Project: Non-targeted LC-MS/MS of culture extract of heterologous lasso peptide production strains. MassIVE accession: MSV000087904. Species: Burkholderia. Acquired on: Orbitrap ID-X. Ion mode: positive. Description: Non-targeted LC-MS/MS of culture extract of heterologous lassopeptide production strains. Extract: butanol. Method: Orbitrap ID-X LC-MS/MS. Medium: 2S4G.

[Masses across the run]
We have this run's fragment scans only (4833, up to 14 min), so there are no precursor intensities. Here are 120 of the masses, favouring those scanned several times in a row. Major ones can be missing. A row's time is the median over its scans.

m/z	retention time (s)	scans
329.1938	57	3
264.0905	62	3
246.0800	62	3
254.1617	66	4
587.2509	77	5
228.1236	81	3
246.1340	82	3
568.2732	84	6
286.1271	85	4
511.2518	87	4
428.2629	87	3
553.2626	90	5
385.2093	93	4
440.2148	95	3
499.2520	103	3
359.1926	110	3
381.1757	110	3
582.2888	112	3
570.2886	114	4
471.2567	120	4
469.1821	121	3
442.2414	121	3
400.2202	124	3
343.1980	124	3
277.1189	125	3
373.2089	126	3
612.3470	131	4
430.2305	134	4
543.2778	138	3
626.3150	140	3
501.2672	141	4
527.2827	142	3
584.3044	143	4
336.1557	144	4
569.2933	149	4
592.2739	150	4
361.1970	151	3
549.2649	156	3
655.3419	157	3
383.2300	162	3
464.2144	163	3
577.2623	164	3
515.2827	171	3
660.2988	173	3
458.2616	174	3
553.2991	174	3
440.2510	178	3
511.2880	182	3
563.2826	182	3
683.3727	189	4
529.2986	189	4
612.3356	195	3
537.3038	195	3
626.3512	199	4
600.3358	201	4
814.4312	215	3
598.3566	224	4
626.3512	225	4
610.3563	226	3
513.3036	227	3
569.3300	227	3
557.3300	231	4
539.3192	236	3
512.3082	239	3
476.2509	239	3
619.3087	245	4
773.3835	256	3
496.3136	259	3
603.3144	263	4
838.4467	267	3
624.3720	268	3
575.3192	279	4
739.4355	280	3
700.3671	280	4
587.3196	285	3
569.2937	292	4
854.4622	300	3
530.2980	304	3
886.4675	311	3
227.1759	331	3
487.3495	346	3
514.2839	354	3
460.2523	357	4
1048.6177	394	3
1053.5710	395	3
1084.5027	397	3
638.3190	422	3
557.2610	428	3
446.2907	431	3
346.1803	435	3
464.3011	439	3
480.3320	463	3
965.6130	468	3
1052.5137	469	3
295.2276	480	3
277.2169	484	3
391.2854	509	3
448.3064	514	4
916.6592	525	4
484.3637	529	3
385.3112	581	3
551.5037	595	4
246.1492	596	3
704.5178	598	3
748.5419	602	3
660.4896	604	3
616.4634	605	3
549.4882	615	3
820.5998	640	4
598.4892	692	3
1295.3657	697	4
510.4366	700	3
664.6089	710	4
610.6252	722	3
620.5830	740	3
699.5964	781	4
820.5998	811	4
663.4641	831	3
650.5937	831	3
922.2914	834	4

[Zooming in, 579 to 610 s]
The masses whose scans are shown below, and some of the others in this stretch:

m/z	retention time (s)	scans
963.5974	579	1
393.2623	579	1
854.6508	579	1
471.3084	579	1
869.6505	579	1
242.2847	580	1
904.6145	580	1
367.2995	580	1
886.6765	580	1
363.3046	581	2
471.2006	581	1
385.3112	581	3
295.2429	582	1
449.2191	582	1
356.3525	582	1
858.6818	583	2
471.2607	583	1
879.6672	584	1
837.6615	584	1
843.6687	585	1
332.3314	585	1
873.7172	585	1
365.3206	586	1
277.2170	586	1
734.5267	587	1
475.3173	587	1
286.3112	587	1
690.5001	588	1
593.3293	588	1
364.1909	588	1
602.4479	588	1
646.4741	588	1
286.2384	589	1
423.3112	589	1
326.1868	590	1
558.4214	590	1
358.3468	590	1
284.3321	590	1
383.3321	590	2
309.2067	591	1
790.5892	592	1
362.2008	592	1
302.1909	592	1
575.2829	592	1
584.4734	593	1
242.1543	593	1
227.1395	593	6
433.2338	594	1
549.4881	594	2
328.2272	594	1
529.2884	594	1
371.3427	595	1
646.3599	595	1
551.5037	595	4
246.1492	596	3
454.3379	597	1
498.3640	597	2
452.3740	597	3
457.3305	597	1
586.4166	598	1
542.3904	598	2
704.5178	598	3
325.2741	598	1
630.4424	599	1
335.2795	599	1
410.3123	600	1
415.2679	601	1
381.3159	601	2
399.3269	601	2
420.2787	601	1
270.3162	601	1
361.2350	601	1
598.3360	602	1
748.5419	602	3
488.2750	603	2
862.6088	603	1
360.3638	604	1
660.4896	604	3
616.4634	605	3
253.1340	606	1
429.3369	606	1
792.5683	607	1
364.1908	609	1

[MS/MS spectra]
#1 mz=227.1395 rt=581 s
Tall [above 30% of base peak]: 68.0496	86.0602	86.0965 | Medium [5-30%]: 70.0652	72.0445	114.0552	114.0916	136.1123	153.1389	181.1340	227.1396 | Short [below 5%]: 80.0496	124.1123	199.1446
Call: Putatively cyclo(L-Leu-L-4-Hyp) (C11H18N2O3, [M+H]+): CC(C)CC1NC(=O)C2CC(O)CN2C1=O No standard was run, so an isomer is possible. (Carboxylic acids and derivatives).
Assigned peaks:
- 68.0496 = C4H6N+
- 70.0652 = C4H8N+
- 72.0445 = C3H6NO+
- 80.0496 = C5H6N+
- 86.0602 = C4H8NO+
- 86.0965 = C5H12N+
- 114.0552 = C5H8NO2+
- 114.0916 = C6H12NO+
- 124.1123 = C8H14N+
- 136.1123 = C9H14N+
- 153.1389 = C9H17N2+
- 181.1340 = C10H17N2O+
- 199.1446 = C10H19N2O2+
- 227.1396 = C11H19N2O3+ (precursor)

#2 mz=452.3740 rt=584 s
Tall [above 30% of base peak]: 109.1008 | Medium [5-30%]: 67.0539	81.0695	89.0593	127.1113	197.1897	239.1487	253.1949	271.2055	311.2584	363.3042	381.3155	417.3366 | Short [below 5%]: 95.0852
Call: Ion C27H50NO4+, likely [M+NH4]+ of C27H46O4; structure open. Estimated probability 0.96.
Assigned peaks:
- 67.0539 = C5H7+
- 81.0695 = C6H9+
- 95.0852 = C7H11+
- 109.1008 = C8H13+
- 127.1113 = C8H15O+
- 197.1897 = C13H25O+
- 311.2584 = C19H35O3+
- 363.3042 = C27H39+
- 381.3155 = C27H41O+
- 417.3366 = C27H45O3+

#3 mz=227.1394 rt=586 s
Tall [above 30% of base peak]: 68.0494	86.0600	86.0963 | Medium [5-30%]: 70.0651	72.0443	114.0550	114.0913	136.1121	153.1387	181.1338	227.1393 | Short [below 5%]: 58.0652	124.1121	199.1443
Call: Putatively cyclo(L-Leu-L-4-Hyp) (C11H18N2O3, [M+H]+): CC(C)CC1NC(=O)C2CC(O)CN2C1=O No standard was run, so an isomer is possible. (Carboxylic acids and derivatives).
Assigned peaks:
- 58.0652 = C3H8N+
- 68.0494 = C4H6N+
- 70.0651 = C4H8N+
- 72.0443 = C3H6NO+
- 86.0600 = C4H8NO+
- 86.0963 = C5H12N+
- 114.0550 = C5H8NO2+
- 114.0913 = C6H12NO+
- 124.1121 = C8H14N+
- 136.1121 = C9H14N+
- 153.1387 = C9H17N2+
- 181.1338 = C10H17N2O+
- 199.1443 = C10H19N2O2+
- 227.1393 = C11H19N2O3+ (precursor)

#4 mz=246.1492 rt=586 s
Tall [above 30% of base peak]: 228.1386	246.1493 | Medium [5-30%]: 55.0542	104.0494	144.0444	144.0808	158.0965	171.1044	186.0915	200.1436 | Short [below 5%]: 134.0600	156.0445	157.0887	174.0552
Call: Composition C15H20NO2+; not identified further. Estimated probability 1.00. Class: Indoles and derivatives.
Assigned peaks:
- 55.0542 = C4H7+
- 104.0494 = C7H6N+
- 134.0600 = C8H8NO+
- 144.0444 = C9H6NO+
- 144.0808 = C10H10N+
- 158.0965 = C11H12N+
- 174.0552 = C10H8NO2+
- 186.0915 = C12H12NO+
- 200.1436 = C14H18N+
- 228.1386 = C15H18NO+
- 246.1493 = C15H20NO2+ (precursor)

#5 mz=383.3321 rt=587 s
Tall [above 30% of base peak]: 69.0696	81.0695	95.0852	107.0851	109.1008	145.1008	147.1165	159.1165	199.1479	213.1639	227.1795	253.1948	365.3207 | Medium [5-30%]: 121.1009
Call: Composition C27H43O+; not identified further. Estimated probability 1.00.
Assigned peaks:
- 69.0696 = C5H9+
- 81.0695 = C6H9+
- 95.0852 = C7H11+
- 107.0851 = C8H11+
- 109.1008 = C8H13+
- 121.1009 = C9H13+
- 145.1008 = C11H13+
- 147.1165 = C11H15+
- 159.1165 = C12H15+
- 199.1479 = C15H19+
- 213.1639 = C16H21+
- 227.1795 = C17H23+
- 253.1948 = C19H25+
- 365.3207 = C27H41+

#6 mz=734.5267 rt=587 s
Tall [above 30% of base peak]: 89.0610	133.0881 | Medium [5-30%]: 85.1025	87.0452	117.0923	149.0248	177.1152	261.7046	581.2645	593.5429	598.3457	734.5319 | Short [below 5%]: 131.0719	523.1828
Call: Best ion formula, uncertain: C35H76NO14+. A better scan would help confirm this.

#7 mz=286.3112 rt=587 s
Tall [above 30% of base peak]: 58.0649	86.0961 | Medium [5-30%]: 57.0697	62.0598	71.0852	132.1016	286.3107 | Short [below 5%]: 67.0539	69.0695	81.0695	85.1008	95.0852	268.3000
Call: Best ion formula, uncertain: C18H40NO+. Estimated probability 0.86.
Assigned peaks:
- 57.0697 = C4H9+
- 58.0649 = C3H8N+
- 62.0598 = C2H8NO+
- 71.0852 = C5H11+
- 86.0961 = C5H12N+
- 286.3107 = C18H40NO+ (precursor)

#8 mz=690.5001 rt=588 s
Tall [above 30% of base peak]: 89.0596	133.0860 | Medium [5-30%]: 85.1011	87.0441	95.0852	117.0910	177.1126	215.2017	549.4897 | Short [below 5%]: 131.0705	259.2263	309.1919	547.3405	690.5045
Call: Ion C33H72NO13+, likely [M+NH4]+ of C33H68O13; structure open. Estimated probability 0.94. Class: Organooxygen compounds.
Ranked candidates for C33H68O13 [M+NH4]+:
- CCCCCCCCCOCCOCCOCCOCCOCCOCCOCCOCCOCCOCCOCCOCCO (0.53)
- not listed (0.47)
Assigned peaks:
- 85.1011 = C6H13+
- 87.0441 = C4H7O2+
- 89.0596 = C4H9O2+
- 95.0852 = C7H11+
- 117.0910 = C6H13O2+
- 133.0860 = C6H13O3+
- 177.1126 = C8H17O4+
- 259.2263 = C15H31O3+
- 690.5045 = C33H72NO13+ (precursor)

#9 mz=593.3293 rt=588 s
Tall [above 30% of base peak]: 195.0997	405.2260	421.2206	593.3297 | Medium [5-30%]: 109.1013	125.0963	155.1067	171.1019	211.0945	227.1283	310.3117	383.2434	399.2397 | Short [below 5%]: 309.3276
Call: Best ion formula, uncertain: C30H50NaO10+.
Assigned peaks:
- 109.1013 = C8H13+
- 125.0963 = C8H13O+
- 155.1067 = C9H15O2+
- 171.1019 = C9H15O3+
- 195.0997 = C9H16NaO3+
- 211.0945 = C9H16NaO4+
- 227.1283 = C12H19O4+
- 383.2434 = C21H35O6+
- 593.3297 = C30H50NaO10+ (precursor)

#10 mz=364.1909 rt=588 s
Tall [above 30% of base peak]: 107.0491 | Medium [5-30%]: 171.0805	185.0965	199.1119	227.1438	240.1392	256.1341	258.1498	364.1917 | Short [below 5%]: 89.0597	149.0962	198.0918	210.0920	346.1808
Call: Ion C23H26NO3+, likely [M+H]+ of C23H25NO3; structure open. Estimated probability 0.83.
Assigned peaks:
- 107.0491 = C7H7O+
- 149.0962 = C10H13O+
- 171.0805 = C12H11O+
- 185.0965 = C13H13O+
- 199.1119 = C14H15O+
- 227.1438 = C16H19O+
- 240.1392 = C16H18NO+
- 256.1341 = C16H18NO2+
- 258.1498 = C16H20NO2+
- 346.1808 = C23H24NO2+
- 364.1917 = C23H26NO3+ (precursor)

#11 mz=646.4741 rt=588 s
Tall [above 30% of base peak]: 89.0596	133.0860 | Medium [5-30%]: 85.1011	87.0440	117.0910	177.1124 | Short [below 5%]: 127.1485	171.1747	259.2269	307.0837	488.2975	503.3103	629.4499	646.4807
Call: Tentatively CCCCCCCCCOCCOCCOCCOCCOCCOCCOCCOCCOCCOCCOCCO (C31H64O12, [M+NH4]+). Estimated probability 0.68. Class: Organooxygen compounds.
Ranked candidates for C31H64O12 [M+NH4]+:
- CCCCCCCCCOCCOCCOCCOCCOCCOCCOCCOCCOCCOCCOCCO (0.68)
- not listed (0.32)
Assigned peaks:
- 85.1011 = C6H13+
- 87.0440 = C4H7O2+
- 89.0596 = C4H9O2+
- 117.0910 = C6H13O2+
- 133.0860 = C6H13O3+
- 177.1124 = C8H17O4+
- 259.2269 = C15H31O3+
- 646.4807 = C31H68NO12+ (precursor)

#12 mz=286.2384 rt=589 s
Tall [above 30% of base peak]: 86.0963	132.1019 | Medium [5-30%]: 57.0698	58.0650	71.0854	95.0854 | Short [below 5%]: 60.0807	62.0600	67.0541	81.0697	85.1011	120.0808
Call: [M+H]+ of C16H31NO3; a weak lead is 2-(decanoylamino)hexanoic acid, CCCCCCCCCC(=O)NC(CCCC)C(=O)O or something close to it. Estimated probability 0.51. Class: Carboxylic acids and derivatives.
Assigned peaks:
- 57.0698 = C4H9+
- 58.0650 = C3H8N+
- 71.0854 = C5H11+
- 81.0697 = C6H9+
- 86.0963 = C5H12N+
- 95.0854 = C7H11+
- 132.1019 = C6H14NO2+

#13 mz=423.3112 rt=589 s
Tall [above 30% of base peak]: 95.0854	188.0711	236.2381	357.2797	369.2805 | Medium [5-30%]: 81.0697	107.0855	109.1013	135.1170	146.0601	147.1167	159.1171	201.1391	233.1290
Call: Ion C25H43O5+, likely [M+H]+ of C25H42O5; structure open. Estimated probability 0.98. Class: Steroids and steroid derivatives.
Assigned peaks:
- 81.0697 = C6H9+
- 95.0854 = C7H11+
- 107.0855 = C8H11+
- 109.1013 = C8H13+
- 135.1170 = C10H15+
- 147.1167 = C11H15+
- 159.1171 = C12H15+
- 357.2797 = C24H37O2+
- 369.2805 = C25H37O2+

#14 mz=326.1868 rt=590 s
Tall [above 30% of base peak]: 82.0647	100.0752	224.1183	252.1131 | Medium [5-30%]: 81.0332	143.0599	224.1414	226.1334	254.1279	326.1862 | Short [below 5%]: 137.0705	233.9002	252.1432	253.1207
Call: Ion C19H24N3O2+, likely [M+H]+ of C19H23N3O2; structure open. Estimated probability 0.74.
Assigned peaks:
- 81.0332 = C5H5O+
- 82.0647 = C5H8N+
- 100.0752 = C5H10NO+
- 137.0705 = C7H9N2O+
- 143.0599 = C9H7N2+
- 224.1183 = C14H14N3+
- 226.1334 = C14H16N3+
- 252.1131 = C15H14N3O+
- 254.1279 = C15H16N3O+
- 326.1862 = C19H24N3O2+ (precursor)

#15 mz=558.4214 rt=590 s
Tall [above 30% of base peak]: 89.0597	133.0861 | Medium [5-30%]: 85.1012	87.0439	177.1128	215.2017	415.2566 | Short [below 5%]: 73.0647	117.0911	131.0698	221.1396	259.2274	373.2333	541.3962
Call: Tentatively CCCCCCCCCOCCOCCOCCOCCOCCOCCOCCOCCOCCO (C27H56O10, [M+NH4]+). Estimated probability 0.69. Class: Organooxygen compounds.
Ranked candidates for C27H56O10 [M+NH4]+:
- CCCCCCCCCOCCOCCOCCOCCOCCOCCOCCOCCOCCO (0.69)
- not listed (0.31)
Assigned peaks:
- 85.1012 = C6H13+
- 87.0439 = C4H7O2+
- 89.0597 = C4H9O2+
- 117.0911 = C6H13O2+
- 133.0861 = C6H13O3+
- 177.1128 = C8H17O4+

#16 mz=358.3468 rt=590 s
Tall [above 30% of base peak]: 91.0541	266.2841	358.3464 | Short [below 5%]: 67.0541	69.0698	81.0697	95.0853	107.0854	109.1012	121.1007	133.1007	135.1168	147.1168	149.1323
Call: Best ion formula, uncertain: C25H44N+. Estimated probability 0.58.
Assigned peaks:
- 91.0541 = C7H7+
- 266.2841 = C18H36N+
- 358.3464 = C25H44N+ (precursor)

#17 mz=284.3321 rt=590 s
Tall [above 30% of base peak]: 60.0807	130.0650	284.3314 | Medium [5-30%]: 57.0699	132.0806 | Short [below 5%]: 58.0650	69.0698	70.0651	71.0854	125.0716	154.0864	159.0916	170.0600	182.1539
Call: Ion C19H42N+, likely [M]+ of C19H42N; structure open.

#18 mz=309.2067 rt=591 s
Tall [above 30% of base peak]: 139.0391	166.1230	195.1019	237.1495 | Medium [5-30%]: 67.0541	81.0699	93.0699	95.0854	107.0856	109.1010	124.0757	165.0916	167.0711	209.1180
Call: Best ion formula, uncertain: C18H29O4+. Estimated probability 0.80.
Assigned peaks:
- 67.0541 = C5H7+
- 81.0699 = C6H9+
- 93.0699 = C7H9+
- 95.0854 = C7H11+
- 107.0856 = C8H11+
- 109.1010 = C8H13+
- 139.0391 = C7H7O3+
- 165.0916 = C10H13O2+
- 167.0711 = C9H11O3+
- 195.1019 = C11H15O3+
- 209.1180 = C12H17O3+
- 237.1495 = C14H21O3+

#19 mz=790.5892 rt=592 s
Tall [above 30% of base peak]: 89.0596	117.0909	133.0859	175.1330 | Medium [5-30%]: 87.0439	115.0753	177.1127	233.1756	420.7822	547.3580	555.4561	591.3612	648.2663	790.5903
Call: Ion C39H84NO14+, likely [M+NH4]+ of C39H80O14; structure open. Estimated probability 0.70. Class: Organooxygen compounds. A better scan would help confirm this.
Ranked candidates for C39H80O14 [M+NH4]+:
- CCCCCCCCCCCCCOCCOCCOCCOCCOCCOCCOCCOCCOCCOCCOCCOCCOCCO (0.19)
- not listed (0.81)
Assigned peaks:
- 87.0439 = C4H7O2+
- 89.0596 = C4H9O2+
- 115.0753 = C6H11O2+
- 117.0909 = C6H13O2+
- 133.0859 = C6H13O3+
- 175.1330 = C9H19O3+
- 177.1127 = C8H17O4+
- 233.1756 = C12H25O4+
- 591.3612 = C26H55O14+
- 790.5903 = C39H84NO14+ (precursor)

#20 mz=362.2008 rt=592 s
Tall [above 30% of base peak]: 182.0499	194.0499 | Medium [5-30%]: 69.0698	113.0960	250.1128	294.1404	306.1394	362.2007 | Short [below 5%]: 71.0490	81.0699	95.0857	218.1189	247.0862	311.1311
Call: Low-mass fragments fit 113.0960 C7H13O+, 69.0698 C5H9+.

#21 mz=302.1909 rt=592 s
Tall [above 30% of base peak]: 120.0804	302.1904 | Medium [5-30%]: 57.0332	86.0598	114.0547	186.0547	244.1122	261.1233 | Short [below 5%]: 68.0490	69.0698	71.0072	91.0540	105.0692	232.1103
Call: Candidate ion formulas, none certain: C22H24N+ 0.78. Under C22H24N+: assigned product ions: 244.1122 C18H14N+, 120.0804 C8H10N+, 105.0692 C8H9+, 91.0540 C7H7+, 69.0698 C5H9+, 68.0490 C4H6N+.

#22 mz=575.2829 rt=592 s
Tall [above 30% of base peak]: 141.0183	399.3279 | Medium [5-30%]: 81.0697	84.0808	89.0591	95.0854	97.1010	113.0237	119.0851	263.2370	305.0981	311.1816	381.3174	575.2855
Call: Best ion formula, uncertain: C29H44NaO10+.

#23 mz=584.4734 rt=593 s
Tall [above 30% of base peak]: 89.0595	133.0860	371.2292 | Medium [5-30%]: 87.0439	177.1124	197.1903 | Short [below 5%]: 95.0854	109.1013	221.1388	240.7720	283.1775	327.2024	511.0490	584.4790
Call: [M+NH4]+ of C30H62O9; a weak lead is CCCCCCCCCCCCCCOCCOCCOCCOCCOCCOCCOCCOCCO or something close to it. Estimated probability 0.59. Class: Organooxygen compounds.
Assigned peaks:
- 87.0439 = C4H7O2+
- 89.0595 = C4H9O2+
- 133.0860 = C6H13O3+
- 177.1124 = C8H17O4+
- 197.1903 = C13H25O+
- 327.2024 = C14H31O8+
- 371.2292 = C16H35O9+
- 584.4790 = C30H66NO9+ (precursor)

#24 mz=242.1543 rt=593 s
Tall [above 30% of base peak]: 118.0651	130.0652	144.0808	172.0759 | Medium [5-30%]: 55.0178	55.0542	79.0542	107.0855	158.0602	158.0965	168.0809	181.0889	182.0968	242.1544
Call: Composition C16H20NO+; not identified further. Estimated probability 1.00.
Assigned peaks:
- 55.0178 = C3H3O+
- 55.0542 = C4H7+
- 79.0542 = C6H7+
- 107.0855 = C8H11+
- 118.0651 = C8H8N+
- 130.0652 = C9H8N+
- 144.0808 = C10H10N+
- 158.0602 = C10H8NO+
- 158.0965 = C11H12N+
- 168.0809 = C12H10N+
- 172.0759 = C11H10NO+
- 182.0968 = C13H12N+
- 242.1544 = C16H20NO+ (precursor)

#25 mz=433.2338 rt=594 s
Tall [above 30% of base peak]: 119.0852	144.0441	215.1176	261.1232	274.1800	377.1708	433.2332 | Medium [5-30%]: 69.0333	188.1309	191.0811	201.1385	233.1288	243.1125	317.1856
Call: Best ion formula, uncertain: C23H33N2O6+. Estimated probability 0.79.
Assigned peaks:
- 69.0333 = C4H5O+
- 119.0852 = C9H11+
- 144.0441 = C9H6NO+
- 188.1309 = C12H16N2+•
- 191.0811 = C10H11N2O2+
- 201.1385 = C13H17N2+
- 215.1176 = C13H15N2O+
- 233.1288 = C13H17N2O2+
- 243.1125 = C14H15N2O2+
- 261.1232 = C14H17N2O3+
- 274.1800 = C17H24NO2+
- 317.1856 = C18H25N2O3+
- 377.1708 = C19H25N2O6+
- 433.2332 = C23H33N2O6+ (precursor)

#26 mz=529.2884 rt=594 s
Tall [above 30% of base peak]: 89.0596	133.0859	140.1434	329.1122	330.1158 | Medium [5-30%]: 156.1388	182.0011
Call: Low-mass fragments fit 156.1388 C9H18NO+, 140.1434 C9H18N+, 133.0859 C6H13O3+, 89.0596 C4H9O2+.

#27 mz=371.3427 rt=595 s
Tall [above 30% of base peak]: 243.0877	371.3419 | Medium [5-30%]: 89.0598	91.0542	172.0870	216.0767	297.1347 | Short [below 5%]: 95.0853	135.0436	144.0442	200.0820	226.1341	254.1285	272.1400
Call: Low-mass fragments fit 91.0542 C7H7+, 89.0598 C4H9O2+.

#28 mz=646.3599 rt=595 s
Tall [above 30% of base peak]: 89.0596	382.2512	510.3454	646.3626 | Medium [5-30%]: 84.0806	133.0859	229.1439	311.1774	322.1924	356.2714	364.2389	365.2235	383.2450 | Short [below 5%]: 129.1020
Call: Low-mass fragments fit 133.0859 C6H13O3+, 89.0596 C4H9O2+, 84.0806 C5H10N+.

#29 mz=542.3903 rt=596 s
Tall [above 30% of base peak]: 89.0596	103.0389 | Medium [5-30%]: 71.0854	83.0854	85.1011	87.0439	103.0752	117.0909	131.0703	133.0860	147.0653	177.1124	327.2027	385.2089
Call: [M+NH4]+ of C26H52O10; a weak lead is CCCCCCCCCCOCCOCCOCCOCCOCCOCCOCCOCC(=O)O or something close to it. Estimated probability 0.68. Class: Carboxylic acids and derivatives.
Assigned peaks:
- 71.0854 = C5H11+
- 83.0854 = C6H11+
- 85.1011 = C6H13+
- 87.0439 = C4H7O2+
- 89.0596 = C4H9O2+
- 103.0389 = C4H7O3+
- 103.0752 = C5H11O2+
- 117.0909 = C6H13O2+
- 131.0703 = C6H11O3+
- 133.0860 = C6H13O3+
- 147.0653 = C6H11O4+
- 177.1124 = C8H17O4+
- 327.2027 = C14H31O8+

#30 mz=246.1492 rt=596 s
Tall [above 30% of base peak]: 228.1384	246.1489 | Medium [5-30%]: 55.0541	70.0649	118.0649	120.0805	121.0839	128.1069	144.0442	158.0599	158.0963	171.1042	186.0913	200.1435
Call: Ion C15H20NO2+, likely [M+H]+ of C15H19NO2; structure open. Estimated probability 0.97. Class: Indoles and derivatives.
Assigned peaks:
- 55.0541 = C4H7+
- 70.0649 = C4H8N+
- 118.0649 = C8H8N+
- 120.0805 = C8H10N+
- 128.1069 = C7H14NO+
- 144.0442 = C9H6NO+
- 158.0599 = C10H8NO+
- 158.0963 = C11H12N+
- 186.0913 = C12H12NO+
- 200.1435 = C14H18N+
- 228.1384 = C15H18NO+
- 246.1489 = C15H20NO2+ (precursor)

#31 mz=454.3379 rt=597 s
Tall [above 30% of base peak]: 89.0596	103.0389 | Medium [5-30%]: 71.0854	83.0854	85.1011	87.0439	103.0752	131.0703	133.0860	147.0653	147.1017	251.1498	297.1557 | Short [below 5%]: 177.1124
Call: [M+NH4]+ of C22H44O8; a weak lead is CCCCCCCCCCOCCOCCOCCOCCOCCOCC(=O)O or something close to it. Estimated probability 0.55. Class: Carboxylic acids and derivatives.
Assigned peaks:
- 71.0854 = C5H11+
- 83.0854 = C6H11+
- 85.1011 = C6H13+
- 87.0439 = C4H7O2+
- 89.0596 = C4H9O2+
- 103.0389 = C4H7O3+
- 103.0752 = C5H11O2+
- 131.0703 = C6H11O3+
- 133.0860 = C6H13O3+
- 147.0653 = C6H11O4+
- 147.1017 = C7H15O3+
- 177.1124 = C8H17O4+
- 251.1498 = C11H23O6+
- 297.1557 = C12H25O8+

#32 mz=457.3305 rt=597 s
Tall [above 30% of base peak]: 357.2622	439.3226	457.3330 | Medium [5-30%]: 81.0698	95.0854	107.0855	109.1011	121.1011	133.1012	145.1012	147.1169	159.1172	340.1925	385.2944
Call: This mass peaks at the same time as that of scan 2, and the two masses fit one molecule, C27H46O4, as [M+NH4]+ there and [M+Na]+ here. From this scan alone: Low-mass fragments fit 159.1172 C12H15+, 147.1169 C11H15+, 145.1012 C11H13+, 133.1012 C10H13+, 121.1011 C9H13+, 109.1011 C8H13+, 107.0855 C8H11+, 95.0854 C7H11+, 81.0698 C6H9+.

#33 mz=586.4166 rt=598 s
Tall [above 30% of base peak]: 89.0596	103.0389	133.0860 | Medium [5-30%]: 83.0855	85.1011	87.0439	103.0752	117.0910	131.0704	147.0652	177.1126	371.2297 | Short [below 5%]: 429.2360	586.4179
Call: [M+NH4]+ of C28H56O11; a weak lead is CCCCCCCCCCOCCOCCOCCOCCOCCOCCOCCOCCOCC(=O)O or something close to it. Estimated probability 0.60.
Assigned peaks:
- 83.0855 = C6H11+
- 85.1011 = C6H13+
- 87.0439 = C4H7O2+
- 89.0596 = C4H9O2+
- 103.0389 = C4H7O3+
- 103.0752 = C5H11O2+
- 117.0910 = C6H13O2+
- 131.0704 = C6H11O3+
- 133.0860 = C6H13O3+
- 147.0652 = C6H11O4+
- 177.1126 = C8H17O4+
- 586.4179 = C28H60NO11+ (precursor)

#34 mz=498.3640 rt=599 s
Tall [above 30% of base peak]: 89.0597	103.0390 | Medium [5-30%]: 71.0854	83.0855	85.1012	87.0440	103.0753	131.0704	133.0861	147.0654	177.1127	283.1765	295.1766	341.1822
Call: Likely CCCCCCCCCCOCCOCCOCCOCCOCCOCCOCC(=O)O or a close isomer (C24H48O9, [M+NH4]+). Estimated probability 0.70. Class: Carboxylic acids and derivatives.
Assigned peaks:
- 71.0854 = C5H11+
- 83.0855 = C6H11+
- 85.1012 = C6H13+
- 87.0440 = C4H7O2+
- 89.0597 = C4H9O2+
- 103.0390 = C4H7O3+
- 103.0753 = C5H11O2+
- 131.0704 = C6H11O3+
- 133.0861 = C6H13O3+
- 147.0654 = C6H11O4+
- 177.1127 = C8H17O4+
- 341.1822 = C14H29O9+

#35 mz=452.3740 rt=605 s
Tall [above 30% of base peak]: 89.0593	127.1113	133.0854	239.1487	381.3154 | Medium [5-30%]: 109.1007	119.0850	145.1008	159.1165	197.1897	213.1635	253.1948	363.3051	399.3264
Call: Ion C27H50NO4+, likely [M+NH4]+ of C27H46O4; structure open. Estimated probability 0.77. Class: Steroids and steroid derivatives.
Assigned peaks:
- 109.1007 = C8H13+
- 119.0850 = C9H11+
- 127.1113 = C8H15O+
- 145.1008 = C11H13+
- 159.1165 = C12H15+
- 197.1897 = C13H25O+
- 213.1635 = C16H21+
- 363.3051 = C27H39+
- 381.3154 = C27H41O+
- 399.3264 = C27H43O2+

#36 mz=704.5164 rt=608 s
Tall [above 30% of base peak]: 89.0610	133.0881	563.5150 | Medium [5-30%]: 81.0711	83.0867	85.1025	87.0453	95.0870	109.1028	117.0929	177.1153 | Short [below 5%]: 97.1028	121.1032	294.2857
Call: Composition C34H74NO13+; not identified further. A better scan would help confirm this.

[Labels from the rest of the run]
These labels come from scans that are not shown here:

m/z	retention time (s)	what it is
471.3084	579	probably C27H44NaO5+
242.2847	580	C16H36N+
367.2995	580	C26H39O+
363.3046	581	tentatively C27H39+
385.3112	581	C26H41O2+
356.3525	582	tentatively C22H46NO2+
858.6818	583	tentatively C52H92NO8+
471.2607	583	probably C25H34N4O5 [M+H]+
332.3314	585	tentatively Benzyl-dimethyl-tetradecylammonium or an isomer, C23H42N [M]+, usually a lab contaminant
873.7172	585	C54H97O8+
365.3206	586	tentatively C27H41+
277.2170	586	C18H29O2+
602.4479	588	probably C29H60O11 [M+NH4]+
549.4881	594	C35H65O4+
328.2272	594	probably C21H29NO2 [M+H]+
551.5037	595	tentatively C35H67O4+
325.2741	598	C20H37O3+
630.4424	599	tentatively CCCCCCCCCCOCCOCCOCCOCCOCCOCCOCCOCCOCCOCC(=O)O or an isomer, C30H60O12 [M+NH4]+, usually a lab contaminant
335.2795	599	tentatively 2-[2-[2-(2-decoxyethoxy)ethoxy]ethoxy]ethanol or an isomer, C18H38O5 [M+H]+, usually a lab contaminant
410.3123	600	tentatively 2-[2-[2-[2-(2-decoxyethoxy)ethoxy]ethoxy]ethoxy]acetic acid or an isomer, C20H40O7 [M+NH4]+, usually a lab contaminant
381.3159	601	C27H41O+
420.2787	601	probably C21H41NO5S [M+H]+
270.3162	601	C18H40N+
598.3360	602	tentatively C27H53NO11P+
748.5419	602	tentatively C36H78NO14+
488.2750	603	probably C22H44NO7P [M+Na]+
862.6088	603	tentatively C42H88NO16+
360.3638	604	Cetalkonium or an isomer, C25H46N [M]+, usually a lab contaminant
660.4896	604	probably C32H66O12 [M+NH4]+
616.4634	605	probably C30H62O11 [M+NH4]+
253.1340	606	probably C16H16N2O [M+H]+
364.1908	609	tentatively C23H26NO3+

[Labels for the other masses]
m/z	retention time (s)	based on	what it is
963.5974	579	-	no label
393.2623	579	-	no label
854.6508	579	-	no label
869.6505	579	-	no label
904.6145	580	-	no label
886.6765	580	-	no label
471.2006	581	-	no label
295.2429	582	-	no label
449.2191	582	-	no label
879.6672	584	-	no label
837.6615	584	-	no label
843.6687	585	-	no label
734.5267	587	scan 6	tentatively C35H76NO14+
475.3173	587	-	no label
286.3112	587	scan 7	tentatively C18H40NO+
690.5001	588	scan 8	probably C33H68O13 [M+NH4]+
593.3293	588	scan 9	tentatively C30H50NaO10+
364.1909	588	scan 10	probably C23H25NO3 [M+H]+
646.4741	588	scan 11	tentatively CCCCCCCCCOCCOCCOCCOCCOCCOCCOCCOCCOCCOCCOCCO, C31H64O12 [M+NH4]+, usually a lab contaminant
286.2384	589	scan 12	tentatively 2-(decanoylamino)hexanoic acid or an isomer, C16H31NO3 [M+H]+
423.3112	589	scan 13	probably C25H42O5 [M+H]+
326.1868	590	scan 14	probably C19H23N3O2 [M+H]+
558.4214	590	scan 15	tentatively CCCCCCCCCOCCOCCOCCOCCOCCOCCOCCOCCOCCO, C27H56O10 [M+NH4]+, usually a lab contaminant
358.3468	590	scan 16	tentatively C25H44N+
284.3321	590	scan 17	probably C19H42N [M]+
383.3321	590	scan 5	C27H43O+
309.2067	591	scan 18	tentatively C18H29O4+
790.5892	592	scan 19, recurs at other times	probably C39H80O14 [M+NH4]+ (perhaps background, or a peak's tail)
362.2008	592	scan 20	no label
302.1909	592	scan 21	no label
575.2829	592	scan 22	tentatively C29H44NaO10+
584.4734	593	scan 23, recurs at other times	tentatively CCCCCCCCCCCCCCOCCOCCOCCOCCOCCOCCOCCOCCO or an isomer, C30H62O9 [M+NH4]+, usually a lab contaminant (perhaps background, or a peak's tail)
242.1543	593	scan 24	C16H20NO+
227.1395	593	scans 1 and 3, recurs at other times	putatively cyclo(L-Leu-L-4-Hyp) or an isomer, C11H18N2O3 [M+H]+ (perhaps background, or a peak's tail)
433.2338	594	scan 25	tentatively C23H33N2O6+
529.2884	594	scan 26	no label
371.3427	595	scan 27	no label
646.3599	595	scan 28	no label
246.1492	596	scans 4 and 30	probably C15H19NO2 [M+H]+
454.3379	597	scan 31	tentatively CCCCCCCCCCOCCOCCOCCOCCOCCOCC(=O)O or an isomer, C22H44O8 [M+NH4]+, usually a lab contaminant
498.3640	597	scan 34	likely CCCCCCCCCCOCCOCCOCCOCCOCCOCCOCC(=O)O or an isomer, C24H48O9 [M+NH4]+, usually a lab contaminant
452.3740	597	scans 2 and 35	probably C27H46O4 [M+NH4]+
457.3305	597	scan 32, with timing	probably [M+Na]+ of the molecule that gives 452.3740 (C27H46O4)
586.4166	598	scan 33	tentatively CCCCCCCCCCOCCOCCOCCOCCOCCOCCOCCOCCOCC(=O)O or an isomer, C28H56O11 [M+NH4]+, usually a lab contaminant
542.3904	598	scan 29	tentatively CCCCCCCCCCOCCOCCOCCOCCOCCOCCOCCOCC(=O)O or an isomer, C26H52O10 [M+NH4]+, usually a lab contaminant
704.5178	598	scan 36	probably C34H74NO13+
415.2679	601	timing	probably [M+Na]+ of the molecule that gives 410.3123 (C20H40O7), usually a lab contaminant
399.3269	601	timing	probably [M+H-2H2O]+ of the molecule that gives 452.3740 (C27H46O4)
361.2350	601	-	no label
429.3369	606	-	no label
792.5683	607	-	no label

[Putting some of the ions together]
- At 597 s, 3 masses probably come from one molecule, C27H46O4: 452.3740 [M+NH4]+, 457.3305 [M+Na]+ and 399.3269 [M+H-2H2O]+.
- At 600 s, 2 masses probably come from one molecule, tentatively 2-[2-[2-[2-(2-decoxyethoxy)ethoxy]ethoxy]ethoxy]acetic acid or an isomer (C20H40O7), usually a lab contaminant: 410.3123 [M+NH4]+ and 415.2679 [M+Na]+.